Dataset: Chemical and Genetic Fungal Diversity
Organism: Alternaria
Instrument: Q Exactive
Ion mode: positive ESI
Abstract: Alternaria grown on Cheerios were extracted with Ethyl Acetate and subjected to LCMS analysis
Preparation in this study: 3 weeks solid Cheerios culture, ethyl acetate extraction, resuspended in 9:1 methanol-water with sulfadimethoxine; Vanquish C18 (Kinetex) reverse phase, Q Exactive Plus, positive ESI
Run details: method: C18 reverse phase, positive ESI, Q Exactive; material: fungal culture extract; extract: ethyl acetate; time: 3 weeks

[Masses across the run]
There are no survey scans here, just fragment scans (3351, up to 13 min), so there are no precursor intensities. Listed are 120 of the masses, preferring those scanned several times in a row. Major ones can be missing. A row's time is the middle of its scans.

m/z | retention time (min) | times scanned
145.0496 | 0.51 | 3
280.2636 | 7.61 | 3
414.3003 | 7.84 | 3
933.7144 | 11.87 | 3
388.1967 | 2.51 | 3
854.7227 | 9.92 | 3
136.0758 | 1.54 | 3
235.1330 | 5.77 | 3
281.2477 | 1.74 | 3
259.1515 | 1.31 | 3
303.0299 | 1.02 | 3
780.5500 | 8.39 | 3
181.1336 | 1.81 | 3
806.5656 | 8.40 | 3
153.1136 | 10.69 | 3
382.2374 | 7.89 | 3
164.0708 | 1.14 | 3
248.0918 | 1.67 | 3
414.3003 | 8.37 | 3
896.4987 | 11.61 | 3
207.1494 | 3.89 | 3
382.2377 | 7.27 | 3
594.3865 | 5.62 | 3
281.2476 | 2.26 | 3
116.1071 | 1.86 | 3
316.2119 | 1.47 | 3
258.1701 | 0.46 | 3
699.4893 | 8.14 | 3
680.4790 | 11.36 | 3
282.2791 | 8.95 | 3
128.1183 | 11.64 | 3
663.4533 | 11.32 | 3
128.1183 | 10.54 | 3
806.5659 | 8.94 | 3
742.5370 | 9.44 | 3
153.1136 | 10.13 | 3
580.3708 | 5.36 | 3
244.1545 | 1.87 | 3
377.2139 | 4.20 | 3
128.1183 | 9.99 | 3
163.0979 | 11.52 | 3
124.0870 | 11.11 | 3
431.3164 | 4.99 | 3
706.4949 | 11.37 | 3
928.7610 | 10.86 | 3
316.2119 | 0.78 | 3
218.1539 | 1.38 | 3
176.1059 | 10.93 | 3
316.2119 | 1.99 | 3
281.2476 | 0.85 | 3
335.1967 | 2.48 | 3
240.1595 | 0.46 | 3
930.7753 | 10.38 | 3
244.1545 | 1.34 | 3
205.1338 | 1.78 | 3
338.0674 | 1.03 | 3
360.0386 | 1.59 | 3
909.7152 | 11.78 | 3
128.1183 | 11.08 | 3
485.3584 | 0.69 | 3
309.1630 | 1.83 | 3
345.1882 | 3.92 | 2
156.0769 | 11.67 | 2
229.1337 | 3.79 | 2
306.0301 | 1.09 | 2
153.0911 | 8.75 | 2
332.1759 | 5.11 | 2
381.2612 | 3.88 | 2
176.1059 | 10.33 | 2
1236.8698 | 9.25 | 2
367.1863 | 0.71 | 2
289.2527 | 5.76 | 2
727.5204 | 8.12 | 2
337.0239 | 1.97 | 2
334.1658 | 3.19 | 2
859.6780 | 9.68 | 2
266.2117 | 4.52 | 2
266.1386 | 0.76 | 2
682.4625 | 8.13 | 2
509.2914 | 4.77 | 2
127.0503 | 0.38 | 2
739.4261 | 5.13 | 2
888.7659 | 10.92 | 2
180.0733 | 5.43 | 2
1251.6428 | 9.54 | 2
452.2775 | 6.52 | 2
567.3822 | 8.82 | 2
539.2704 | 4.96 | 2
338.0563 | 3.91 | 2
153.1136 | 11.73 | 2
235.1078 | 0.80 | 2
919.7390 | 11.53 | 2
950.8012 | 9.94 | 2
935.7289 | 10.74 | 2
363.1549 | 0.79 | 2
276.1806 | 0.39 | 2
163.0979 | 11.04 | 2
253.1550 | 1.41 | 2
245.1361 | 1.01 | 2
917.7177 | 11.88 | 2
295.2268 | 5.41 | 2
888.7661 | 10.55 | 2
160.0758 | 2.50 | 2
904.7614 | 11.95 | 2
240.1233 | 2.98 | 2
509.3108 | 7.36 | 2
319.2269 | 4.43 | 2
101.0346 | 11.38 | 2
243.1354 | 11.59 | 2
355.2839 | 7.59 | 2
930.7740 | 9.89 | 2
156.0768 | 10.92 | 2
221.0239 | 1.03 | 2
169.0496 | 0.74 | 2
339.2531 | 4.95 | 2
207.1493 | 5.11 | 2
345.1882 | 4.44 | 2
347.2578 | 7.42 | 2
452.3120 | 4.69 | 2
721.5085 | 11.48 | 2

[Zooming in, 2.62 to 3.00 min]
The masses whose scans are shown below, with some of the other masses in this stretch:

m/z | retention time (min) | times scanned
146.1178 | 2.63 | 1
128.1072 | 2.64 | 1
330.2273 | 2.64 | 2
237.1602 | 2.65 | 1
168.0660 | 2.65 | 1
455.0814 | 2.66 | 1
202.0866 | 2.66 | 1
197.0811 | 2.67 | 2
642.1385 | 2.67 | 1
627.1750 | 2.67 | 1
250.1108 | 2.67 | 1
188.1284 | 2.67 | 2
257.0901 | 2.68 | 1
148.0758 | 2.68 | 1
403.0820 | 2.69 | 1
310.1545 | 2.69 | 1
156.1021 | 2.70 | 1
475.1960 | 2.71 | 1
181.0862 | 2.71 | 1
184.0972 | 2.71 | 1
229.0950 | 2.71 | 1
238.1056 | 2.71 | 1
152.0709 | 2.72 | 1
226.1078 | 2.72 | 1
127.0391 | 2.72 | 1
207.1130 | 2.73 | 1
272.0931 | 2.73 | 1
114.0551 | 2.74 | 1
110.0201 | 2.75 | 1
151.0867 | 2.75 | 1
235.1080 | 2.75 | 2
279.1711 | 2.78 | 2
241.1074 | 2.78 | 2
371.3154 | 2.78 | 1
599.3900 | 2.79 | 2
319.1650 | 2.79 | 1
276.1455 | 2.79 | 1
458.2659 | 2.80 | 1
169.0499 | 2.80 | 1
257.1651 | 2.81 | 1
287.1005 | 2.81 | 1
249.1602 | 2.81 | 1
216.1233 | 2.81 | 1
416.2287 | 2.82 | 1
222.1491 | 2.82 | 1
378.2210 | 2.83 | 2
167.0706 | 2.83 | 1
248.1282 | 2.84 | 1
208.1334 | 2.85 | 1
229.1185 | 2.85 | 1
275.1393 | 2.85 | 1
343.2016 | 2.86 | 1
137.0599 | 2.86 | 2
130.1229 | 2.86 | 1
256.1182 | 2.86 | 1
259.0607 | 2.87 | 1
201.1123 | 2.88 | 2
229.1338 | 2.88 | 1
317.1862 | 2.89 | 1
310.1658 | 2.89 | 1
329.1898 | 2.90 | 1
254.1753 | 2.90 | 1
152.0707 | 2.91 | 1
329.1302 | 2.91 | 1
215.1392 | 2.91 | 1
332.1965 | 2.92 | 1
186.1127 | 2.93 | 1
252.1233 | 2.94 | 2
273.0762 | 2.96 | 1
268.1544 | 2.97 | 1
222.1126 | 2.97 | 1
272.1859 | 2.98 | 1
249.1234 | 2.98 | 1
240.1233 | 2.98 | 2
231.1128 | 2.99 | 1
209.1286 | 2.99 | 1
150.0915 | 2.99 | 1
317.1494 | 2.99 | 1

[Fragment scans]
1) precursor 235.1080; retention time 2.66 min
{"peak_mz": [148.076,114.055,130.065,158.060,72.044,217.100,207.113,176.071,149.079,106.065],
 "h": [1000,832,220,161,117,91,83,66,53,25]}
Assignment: Fragment formulas: 158.060 C10H8NO+, 148.076 C9H10NO+, 130.065 C9H8N+, 114.055 C5H8NO2+. Tentatively N-[3-(2-formamidophenyl)-3-oxopropyl]acetamide, CC(=O)NCCC(=O)c1ccccc1NC=O (C12H14N2O3, [M+H]+). Estimated probability 0.64. Class: Organooxygen compounds.
Structure candidates for C12H14N2O3 [M+H]+, most likely first:
N-[3-(2-formamidophenyl)-3-oxopropyl]acetamide, CC(=O)NCCC(=O)c1ccccc1NC=O: 0.64
other: 0.36

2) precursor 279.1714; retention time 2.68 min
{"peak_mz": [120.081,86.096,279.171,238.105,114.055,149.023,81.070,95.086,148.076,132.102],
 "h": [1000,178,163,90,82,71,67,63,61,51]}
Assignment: Assigned product ions: 149.023 C8H5O3+, 120.081 C8H10N+, 114.055 C5H8NO2+, 86.096 C5H12N+. [M+H]+ of C15H22N2O3; a weak lead is H-Phe-Leu-OH, CC(C)CC(NC(=O)C(N)Cc1ccccc1)C(=O)O or something close to it. Estimated probability 0.52. Class: Carboxylic acids and derivatives.

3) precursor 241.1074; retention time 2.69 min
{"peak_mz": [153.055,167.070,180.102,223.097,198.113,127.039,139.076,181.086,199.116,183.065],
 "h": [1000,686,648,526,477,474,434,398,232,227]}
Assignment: Composition C12H17O5+; not identified further. Estimated probability 0.94.
Structure candidates for C12H16O5 [M+H]+, most likely first:
Phomopsinone B, COc1cc(=O)oc2c1COC(CC(C)O)C2: 0.14
Cc1cc(=O)c(O)c(C(CC(=O)O)C(C)C)o1: 0.05
other: 0.81

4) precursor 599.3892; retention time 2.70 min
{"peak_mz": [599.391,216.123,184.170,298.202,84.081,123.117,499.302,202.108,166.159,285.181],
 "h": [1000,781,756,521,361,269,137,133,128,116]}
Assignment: Ion formula probably C31H55N2O9+. Estimated probability 0.67.

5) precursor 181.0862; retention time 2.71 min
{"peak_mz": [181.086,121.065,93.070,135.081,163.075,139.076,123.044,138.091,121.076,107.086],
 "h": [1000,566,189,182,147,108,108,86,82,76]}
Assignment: Composition C10H13O3+; not identified further. Estimated probability 1.00.

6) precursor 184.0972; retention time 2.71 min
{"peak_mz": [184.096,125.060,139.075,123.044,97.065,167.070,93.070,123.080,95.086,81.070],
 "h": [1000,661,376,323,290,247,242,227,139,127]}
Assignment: C9H14NO3+; most likely C9H13NO3 as [M+H]+. No structure assigned. Estimated probability 0.90.
Structure candidates for C9H13NO3 [M+H]+, most likely first:
3-Aipta, CC(=O)C1=C(O)C(C(C)C)NC1=O: 0.19
other: 0.81

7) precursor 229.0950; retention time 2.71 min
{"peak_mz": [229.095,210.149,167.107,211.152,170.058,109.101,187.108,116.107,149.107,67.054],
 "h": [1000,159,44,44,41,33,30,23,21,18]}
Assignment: Composition C11H14N2NaO2+; not identified further. Another ion of the same compound would help confirm this.

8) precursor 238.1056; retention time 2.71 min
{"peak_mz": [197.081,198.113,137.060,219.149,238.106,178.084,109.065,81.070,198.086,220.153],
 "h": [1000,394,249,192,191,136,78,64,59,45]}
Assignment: Precursor loses C2H4O2 to 178.084. Fragments with one fitting formula: 137.060 C8H9O2+, 109.065 C7H9O+, 81.070 C6H9+. No formula scored well. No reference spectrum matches.

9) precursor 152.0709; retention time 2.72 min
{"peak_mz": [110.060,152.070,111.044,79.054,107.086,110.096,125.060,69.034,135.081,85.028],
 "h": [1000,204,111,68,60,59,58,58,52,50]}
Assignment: Precursor loses C2H2O to 110.060. Tentatively Acetaminophen, CC(=O)Nc1ccc(O)cc1 (C8H9NO2, [M+H]+). Estimated probability 0.50.
Structure candidates for C8H9NO2 [M+H]+, most likely first:
Acetaminophen, CC(=O)Nc1ccc(O)cc1: 0.50
3-Acetamidophenol, CC(=O)Nc1cccc(O)c1: 0.13
N-(6-oxocyclohexa-1,4-dien-1-yl)acetamide, CC(=O)NC1=CCC=CC1=O: 0.03
other: 0.34

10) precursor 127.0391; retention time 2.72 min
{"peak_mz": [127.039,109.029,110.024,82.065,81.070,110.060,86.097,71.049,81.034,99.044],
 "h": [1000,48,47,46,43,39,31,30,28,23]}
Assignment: Precursor loses H2O to 109.029, CO to 99.044, CH2O2 to 81.034. Fragments with one fitting formula: 109.029 C6H5O2+, 99.044 C5H7O2+, 81.034 C5H5O+, 71.049 C4H7O+. No formula scored well. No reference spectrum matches.

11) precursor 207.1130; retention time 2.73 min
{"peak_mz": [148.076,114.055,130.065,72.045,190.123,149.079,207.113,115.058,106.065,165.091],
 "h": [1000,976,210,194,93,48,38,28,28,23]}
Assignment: Tentatively N-Acetylkynuramine, CC(=O)NCCC(=O)c1ccccc1N (C11H14N2O2, [M+H]+). Estimated probability 0.66.
Structure candidates for C11H14N2O2 [M+H]+, most likely first:
N-Acetylkynuramine, CC(=O)NCCC(=O)c1ccccc1N: 0.66
other: 0.34

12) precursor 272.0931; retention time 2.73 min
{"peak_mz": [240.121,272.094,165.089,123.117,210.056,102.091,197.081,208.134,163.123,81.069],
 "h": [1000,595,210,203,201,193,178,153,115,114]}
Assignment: Fragments with one fitting formula: 102.091 C5H12NO+. No formula scored well. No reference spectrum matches.

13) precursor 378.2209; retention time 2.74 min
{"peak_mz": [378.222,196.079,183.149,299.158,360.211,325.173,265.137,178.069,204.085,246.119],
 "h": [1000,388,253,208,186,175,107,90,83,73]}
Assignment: Precursor loses H2O to 360.211. Assigned ions: 299.158 C18H23N2S+, 196.079 C10H14NOS+, 183.149 C10H19N2O+. C20H32N3O2S+; most likely C20H31N3O2S as [M+H]+. No structure assigned. Estimated probability 0.76.

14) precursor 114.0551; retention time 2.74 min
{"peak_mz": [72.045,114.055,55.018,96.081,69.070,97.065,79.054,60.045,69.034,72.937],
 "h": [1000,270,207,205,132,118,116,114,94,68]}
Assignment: Composition C5H8NO2+; not identified further. Possibly formed in the source. Estimated probability 1.00.

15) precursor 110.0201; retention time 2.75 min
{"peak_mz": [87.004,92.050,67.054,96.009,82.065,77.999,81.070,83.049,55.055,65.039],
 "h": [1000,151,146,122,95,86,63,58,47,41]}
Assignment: No formula scored well. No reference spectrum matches.

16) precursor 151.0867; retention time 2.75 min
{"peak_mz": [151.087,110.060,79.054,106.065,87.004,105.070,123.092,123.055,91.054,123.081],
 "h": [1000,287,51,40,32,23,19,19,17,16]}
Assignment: Peaks explained: 123.092 C7H11N2+, 123.055 C6H7N2O+, 110.060 C6H8NO+, 106.065 C7H8N+, 91.054 C7H7+, 79.054 C6H7+. Composition C8H11N2O+; not identified further. Estimated probability 1.00.

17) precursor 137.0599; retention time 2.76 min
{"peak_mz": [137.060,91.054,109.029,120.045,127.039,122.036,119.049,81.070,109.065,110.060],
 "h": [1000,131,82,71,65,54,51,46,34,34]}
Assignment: Fragment formulas: 119.049 C8H7O+, 109.029 C6H5O2+, 91.054 C7H7+, 81.070 C6H9+. Composition C8H9O2+; not identified further. Estimated probability 1.00.

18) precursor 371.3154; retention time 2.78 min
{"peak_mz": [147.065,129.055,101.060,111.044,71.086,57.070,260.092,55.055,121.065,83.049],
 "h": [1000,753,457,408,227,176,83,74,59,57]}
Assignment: C22H42O4, [M+H]+: Di(2-ethylhexyl) adipate or an isomer (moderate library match). CCCCC(CC)COC(=O)CCCCC(=O)OCC(CC)CCCC. Belongs to Lipids and lipid-like molecules / Fatty Acyls.

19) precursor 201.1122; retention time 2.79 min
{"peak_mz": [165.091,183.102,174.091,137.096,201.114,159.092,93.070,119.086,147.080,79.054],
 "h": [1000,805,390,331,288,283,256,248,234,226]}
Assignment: Precursor loses H2O to 183.102, 2 H2O to 165.091, 3 H2O to 147.080, CH2O2 + H2O to 137.096. C10H17O4+; most likely C10H16O4 as [M+H]+. No structure assigned. Estimated probability 0.74.

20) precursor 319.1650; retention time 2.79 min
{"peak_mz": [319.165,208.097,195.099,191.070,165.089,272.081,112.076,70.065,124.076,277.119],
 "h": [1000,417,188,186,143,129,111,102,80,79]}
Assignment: Precursor loses C3H6 to 277.119. Fragments with one fitting formula: 124.076 C7H10NO+, 112.076 C6H10NO+, 70.065 C4H8N+. Commonly read as 70.065 (proline immonium), though other structures fit. No formula scored well. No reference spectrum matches.

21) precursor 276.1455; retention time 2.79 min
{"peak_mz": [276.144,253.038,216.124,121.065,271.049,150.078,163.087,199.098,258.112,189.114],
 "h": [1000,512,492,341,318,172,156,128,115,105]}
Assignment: Precursor loses C2H4O2 to 216.124. Fragments with one fitting formula: 150.078 C6H8N5+. No formula scored well. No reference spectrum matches.

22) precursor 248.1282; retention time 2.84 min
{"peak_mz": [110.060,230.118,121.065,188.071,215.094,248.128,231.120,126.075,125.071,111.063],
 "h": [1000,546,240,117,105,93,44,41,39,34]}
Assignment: C14H18NO3+; most likely C14H17NO3 as [M+H]+. No structure assigned. Estimated probability 0.91.

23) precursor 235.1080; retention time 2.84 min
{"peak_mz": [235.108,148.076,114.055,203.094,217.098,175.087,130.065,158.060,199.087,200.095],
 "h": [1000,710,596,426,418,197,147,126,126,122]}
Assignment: Precursor loses H2O to 217.098, 2 H2O to 199.087, C2H4O2 to 175.087. Tentatively N-[3-(2-formamidophenyl)-3-oxopropyl]acetamide, CC(=O)NCCC(=O)c1ccccc1NC=O (C12H14N2O3, [M+H]+). Estimated probability 0.59. Class: Organooxygen compounds.
Structure candidates for C12H14N2O3 [M+H]+, most likely first:
N-[3-(2-formamidophenyl)-3-oxopropyl]acetamide, CC(=O)NCCC(=O)c1ccccc1NC=O: 0.59
other: 0.41

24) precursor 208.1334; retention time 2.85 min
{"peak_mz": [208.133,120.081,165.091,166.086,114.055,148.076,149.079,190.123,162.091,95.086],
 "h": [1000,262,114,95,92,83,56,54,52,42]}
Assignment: Composition C12H18NO2+; not identified further. Estimated probability 0.99.

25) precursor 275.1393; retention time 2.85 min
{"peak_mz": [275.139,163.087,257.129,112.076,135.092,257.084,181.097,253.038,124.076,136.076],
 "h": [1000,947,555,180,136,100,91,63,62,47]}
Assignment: Fragments: 257.129 C15H17N2O2+, 181.097 C9H13N2O2+, 163.087 C9H11N2O+, 135.092 C8H11N2+, 124.076 C7H10NO+, 112.076 C6H10NO+. C15H19N2O3+; most likely C15H18N2O3 as [M+H]+. No structure assigned. Estimated probability 0.84.

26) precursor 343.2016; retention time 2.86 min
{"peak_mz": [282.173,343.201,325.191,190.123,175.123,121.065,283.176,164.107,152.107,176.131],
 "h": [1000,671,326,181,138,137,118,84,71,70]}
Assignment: C20H27N2O3+; most likely C20H26N2O3 as [M+H]+. No structure assigned. Estimated probability 0.77.

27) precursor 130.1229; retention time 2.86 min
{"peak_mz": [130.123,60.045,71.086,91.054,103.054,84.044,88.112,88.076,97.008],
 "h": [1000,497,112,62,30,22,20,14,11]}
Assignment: C7H16NO+; most likely C7H15NO as [M+H]+. No structure assigned. Estimated probability 0.91.
Structure candidates for C7H15NO [M+H]+, most likely first:
N-(2-methylbutyl)acetamide, CCC(C)CNC(C)=O: 0.11
N-pentylacetamide, CCCCCNC(C)=O: 0.09
N-(3-Methylbutyl)acetamide, CC(=O)NCCC(C)C: 0.07
other: 0.73

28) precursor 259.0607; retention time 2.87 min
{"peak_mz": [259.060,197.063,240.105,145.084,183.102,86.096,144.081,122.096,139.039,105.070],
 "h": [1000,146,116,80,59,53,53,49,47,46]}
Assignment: Fragments with one fitting formula: 139.039 C7H7O3+, 105.070 C8H9+. No formula scored well. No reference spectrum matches.

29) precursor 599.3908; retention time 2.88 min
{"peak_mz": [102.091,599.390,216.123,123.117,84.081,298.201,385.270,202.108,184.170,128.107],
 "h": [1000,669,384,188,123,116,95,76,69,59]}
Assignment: Formula candidates: C31H55N2O9+, score 0.59. Under C31H55N2O9+: assigned ions: 385.270 C20H37N2O5+, 298.201 C16H28NO4+, 216.123 C10H18NO4+, 123.117 C9H15+, 102.091 C5H12NO+, 84.081 C5H10N+. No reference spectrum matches.

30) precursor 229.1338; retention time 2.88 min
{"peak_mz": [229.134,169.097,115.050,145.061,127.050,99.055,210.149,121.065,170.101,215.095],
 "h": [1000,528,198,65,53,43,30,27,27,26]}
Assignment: Fragments with one fitting formula: 121.065 C8H9O+, 99.055 C4H7N2O+. No formula scored well. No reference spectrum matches.

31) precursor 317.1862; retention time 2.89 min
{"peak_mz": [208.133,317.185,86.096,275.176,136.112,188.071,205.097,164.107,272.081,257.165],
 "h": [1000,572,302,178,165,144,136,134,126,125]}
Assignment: Assigned ions: 275.176 C16H23N2O2+, 208.133 C12H18NO2+, 205.097 C11H13N2O2+, 188.071 C11H10NO2+, 136.112 C9H14N+, 86.096 C5H12N+. C18H25N2O3+; most likely C18H24N2O3 as [M+H]+. No structure assigned. Estimated probability 0.90.

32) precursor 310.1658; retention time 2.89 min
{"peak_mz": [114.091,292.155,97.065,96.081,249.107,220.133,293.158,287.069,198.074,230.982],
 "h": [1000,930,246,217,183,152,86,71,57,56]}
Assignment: Precursor loses H2O to 292.155. Ion formula probably C16H24NO5+. A better scan would help confirm this. Estimated probability 0.51.

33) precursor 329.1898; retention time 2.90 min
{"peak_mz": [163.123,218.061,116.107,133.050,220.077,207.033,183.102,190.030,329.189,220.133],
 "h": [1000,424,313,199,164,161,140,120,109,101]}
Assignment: Fragments with one fitting formula: 163.123 C10H15N2+, 116.107 C6H14NO+. No formula scored well. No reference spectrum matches.

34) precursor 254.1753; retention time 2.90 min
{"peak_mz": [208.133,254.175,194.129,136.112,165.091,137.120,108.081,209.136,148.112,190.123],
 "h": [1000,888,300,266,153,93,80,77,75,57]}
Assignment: Precursor loses C2H6O to 208.133. Ion formula probably C14H24NO3+. Estimated probability 0.86.

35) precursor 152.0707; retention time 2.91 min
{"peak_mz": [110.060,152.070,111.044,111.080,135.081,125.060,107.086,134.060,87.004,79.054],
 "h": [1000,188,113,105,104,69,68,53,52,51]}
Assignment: Peaks explained: 125.060 C7H9O2+, 111.044 C6H7O2+, 110.060 C6H8NO+. C8H10NO2+; most likely C8H9NO2 as [M+H]+. No structure assigned. Estimated probability 0.97.
Structure candidates for C8H9NO2 [M+H]+, most likely first:
Acetaminophen, CC(=O)Nc1ccc(O)cc1: 0.35
3-Acetamidophenol, CC(=O)Nc1cccc(O)c1: 0.07
N-(oxepin-2-yl)acetamide, CC(=O)NC1=CC=CC=CO1: 0.04
other: 0.54

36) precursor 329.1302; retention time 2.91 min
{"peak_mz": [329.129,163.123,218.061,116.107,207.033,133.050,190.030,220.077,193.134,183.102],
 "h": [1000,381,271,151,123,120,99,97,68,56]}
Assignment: Fragments with one fitting formula: 163.123 C10H15N2+, 116.107 C6H14NO+. No formula scored well. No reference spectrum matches.

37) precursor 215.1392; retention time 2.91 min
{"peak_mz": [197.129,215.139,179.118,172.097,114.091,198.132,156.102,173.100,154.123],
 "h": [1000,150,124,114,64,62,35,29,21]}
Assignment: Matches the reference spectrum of Dethiobiotin. Formula C10H18N2O3, ion [M+H]+, structure CC1NC(=O)NC1CCCCCC(=O)O. Compound class: Fatty Acyls.

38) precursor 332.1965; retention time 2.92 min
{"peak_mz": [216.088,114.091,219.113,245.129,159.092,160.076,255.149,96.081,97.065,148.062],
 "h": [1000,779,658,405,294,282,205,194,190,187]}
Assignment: Fragments with one fitting formula: 159.092 C10H11N2+, 114.091 C6H12NO+, 97.065 C6H9O+, 96.081 C6H10N+. Commonly read as 159.092 (tryptophan immonium), though other structures fit. No formula scored well. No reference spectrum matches.

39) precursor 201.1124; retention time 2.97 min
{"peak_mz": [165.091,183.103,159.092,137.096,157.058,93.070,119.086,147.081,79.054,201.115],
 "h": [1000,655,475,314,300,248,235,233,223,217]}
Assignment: Composition C10H17O4+; not identified further. Estimated probability 0.99.

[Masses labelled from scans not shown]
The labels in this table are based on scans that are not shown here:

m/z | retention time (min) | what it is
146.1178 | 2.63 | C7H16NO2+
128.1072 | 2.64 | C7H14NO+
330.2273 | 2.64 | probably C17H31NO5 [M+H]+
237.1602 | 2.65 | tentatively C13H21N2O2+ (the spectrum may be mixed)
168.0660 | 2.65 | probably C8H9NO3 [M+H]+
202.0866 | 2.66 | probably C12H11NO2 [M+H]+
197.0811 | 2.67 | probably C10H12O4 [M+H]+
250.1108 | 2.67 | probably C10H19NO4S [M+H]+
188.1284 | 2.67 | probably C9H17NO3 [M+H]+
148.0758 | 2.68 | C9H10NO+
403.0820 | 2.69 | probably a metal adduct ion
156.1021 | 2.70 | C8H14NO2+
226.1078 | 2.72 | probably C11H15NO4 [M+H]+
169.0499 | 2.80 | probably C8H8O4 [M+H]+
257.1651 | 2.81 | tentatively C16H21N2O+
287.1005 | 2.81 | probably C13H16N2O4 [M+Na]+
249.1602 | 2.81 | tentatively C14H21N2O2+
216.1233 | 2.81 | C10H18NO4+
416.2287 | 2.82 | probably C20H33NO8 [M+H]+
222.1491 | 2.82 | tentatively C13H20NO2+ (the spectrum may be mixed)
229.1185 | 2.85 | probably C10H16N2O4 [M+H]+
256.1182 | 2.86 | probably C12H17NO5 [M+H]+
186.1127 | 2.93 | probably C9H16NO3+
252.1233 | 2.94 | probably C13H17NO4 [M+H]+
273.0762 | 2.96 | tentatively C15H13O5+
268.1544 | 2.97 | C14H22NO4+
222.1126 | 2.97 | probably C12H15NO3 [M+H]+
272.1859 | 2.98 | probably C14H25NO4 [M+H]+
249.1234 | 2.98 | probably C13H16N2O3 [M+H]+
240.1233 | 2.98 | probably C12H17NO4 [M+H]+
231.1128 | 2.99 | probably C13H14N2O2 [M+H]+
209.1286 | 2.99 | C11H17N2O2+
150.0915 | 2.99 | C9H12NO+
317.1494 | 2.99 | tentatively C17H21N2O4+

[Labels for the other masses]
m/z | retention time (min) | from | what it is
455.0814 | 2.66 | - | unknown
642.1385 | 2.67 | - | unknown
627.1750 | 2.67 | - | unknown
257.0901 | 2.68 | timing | probably [M+Na]+ of the molecule that gives 235.1080 (C12H14N2O3)
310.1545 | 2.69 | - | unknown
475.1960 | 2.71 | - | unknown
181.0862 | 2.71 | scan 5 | C10H13O3+
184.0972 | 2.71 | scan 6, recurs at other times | probably C9H13NO3 [M+H]+ (perhaps background, or a peak's tail)
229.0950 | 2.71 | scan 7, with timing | probably [M+Na]+ of the molecule that gives 207.1130 (tentatively N-Acetylkynuramine)
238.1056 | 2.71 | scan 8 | unknown
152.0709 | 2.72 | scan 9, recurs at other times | tentatively Acetaminophen, C8H9NO2 [M+H]+ (perhaps background, or a peak's tail)
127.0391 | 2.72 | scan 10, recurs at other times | unknown (perhaps background, or a peak's tail)
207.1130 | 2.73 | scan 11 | tentatively N-Acetylkynuramine, C11H14N2O2 [M+H]+
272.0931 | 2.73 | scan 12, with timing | probably [M+Na]+ of the molecule that gives 250.1108 (C10H19NO4S)
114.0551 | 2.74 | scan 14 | C5H8NO2+
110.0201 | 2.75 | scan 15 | unknown
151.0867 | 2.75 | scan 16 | C8H11N2O+
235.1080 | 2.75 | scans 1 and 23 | tentatively N-[3-(2-formamidophenyl)-3-oxopropyl]acetamide, C12H14N2O3 [M+H]+
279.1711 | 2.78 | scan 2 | tentatively H-Phe-Leu-OH or an isomer, C15H22N2O3 [M+H]+
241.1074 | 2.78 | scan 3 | C12H17O5+
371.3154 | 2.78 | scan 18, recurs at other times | tentatively Di(2-ethylhexyl) adipate or an isomer, C22H42O4 [M+H]+, usually a lab contaminant (perhaps background, or a peak's tail)
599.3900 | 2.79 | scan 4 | tentatively C31H55N2O9+
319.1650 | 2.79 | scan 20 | unknown
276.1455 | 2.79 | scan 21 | unknown
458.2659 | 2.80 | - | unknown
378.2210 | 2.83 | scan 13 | probably C20H31N3O2S [M+H]+
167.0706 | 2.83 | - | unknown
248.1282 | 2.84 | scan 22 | probably C14H17NO3 [M+H]+
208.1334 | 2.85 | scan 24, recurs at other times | C12H18NO2+ (perhaps background, or a peak's tail)
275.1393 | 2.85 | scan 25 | probably C15H18N2O3 [M+H]+
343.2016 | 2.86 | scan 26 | probably C20H26N2O3 [M+H]+
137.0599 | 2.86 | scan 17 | C8H9O2+
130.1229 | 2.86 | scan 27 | probably C7H15NO [M+H]+
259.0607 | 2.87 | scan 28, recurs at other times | unknown (perhaps background, or a peak's tail)
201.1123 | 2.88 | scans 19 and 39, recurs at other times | probably C10H16O4 [M+H]+ (perhaps background, or a peak's tail)
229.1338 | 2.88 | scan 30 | unknown
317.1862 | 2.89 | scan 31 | probably C18H24N2O3 [M+H]+
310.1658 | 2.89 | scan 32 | tentatively C16H24NO5+
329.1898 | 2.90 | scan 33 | unknown
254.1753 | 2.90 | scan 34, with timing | probably [M+H-H2O]+ of the molecule that gives 272.1859 (C14H25NO4)
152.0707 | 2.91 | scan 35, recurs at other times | probably C8H9NO2 [M+H]+ (perhaps background, or a peak's tail)
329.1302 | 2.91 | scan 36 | unknown
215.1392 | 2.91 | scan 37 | putatively Dethiobiotin, C10H18N2O3 [M+H]+
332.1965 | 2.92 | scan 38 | unknown

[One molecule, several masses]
- At 2.67 min, 2 masses probably come from one molecule, C10H19NO4S: 250.1108 [M+H]+ and 272.0931 [M+Na]+.
- At 2.73 min, 2 masses probably come from one molecule, tentatively N-Acetylkynuramine (C11H14N2O2): 207.1130 [M+H]+ and 229.0950 [M+Na]+.
- At 2.75 min, 2 masses probably come from one molecule, tentatively N-[3-(2-formamidophenyl)-3-oxopropyl]acetamide (C12H14N2O3): 235.1080 [M+H]+ and 257.0901 [M+Na]+.
- At 2.98 min, 2 masses probably come from one molecule, C14H25NO4: 272.1859 [M+H]+ and 254.1753 [M+H-H2O]+.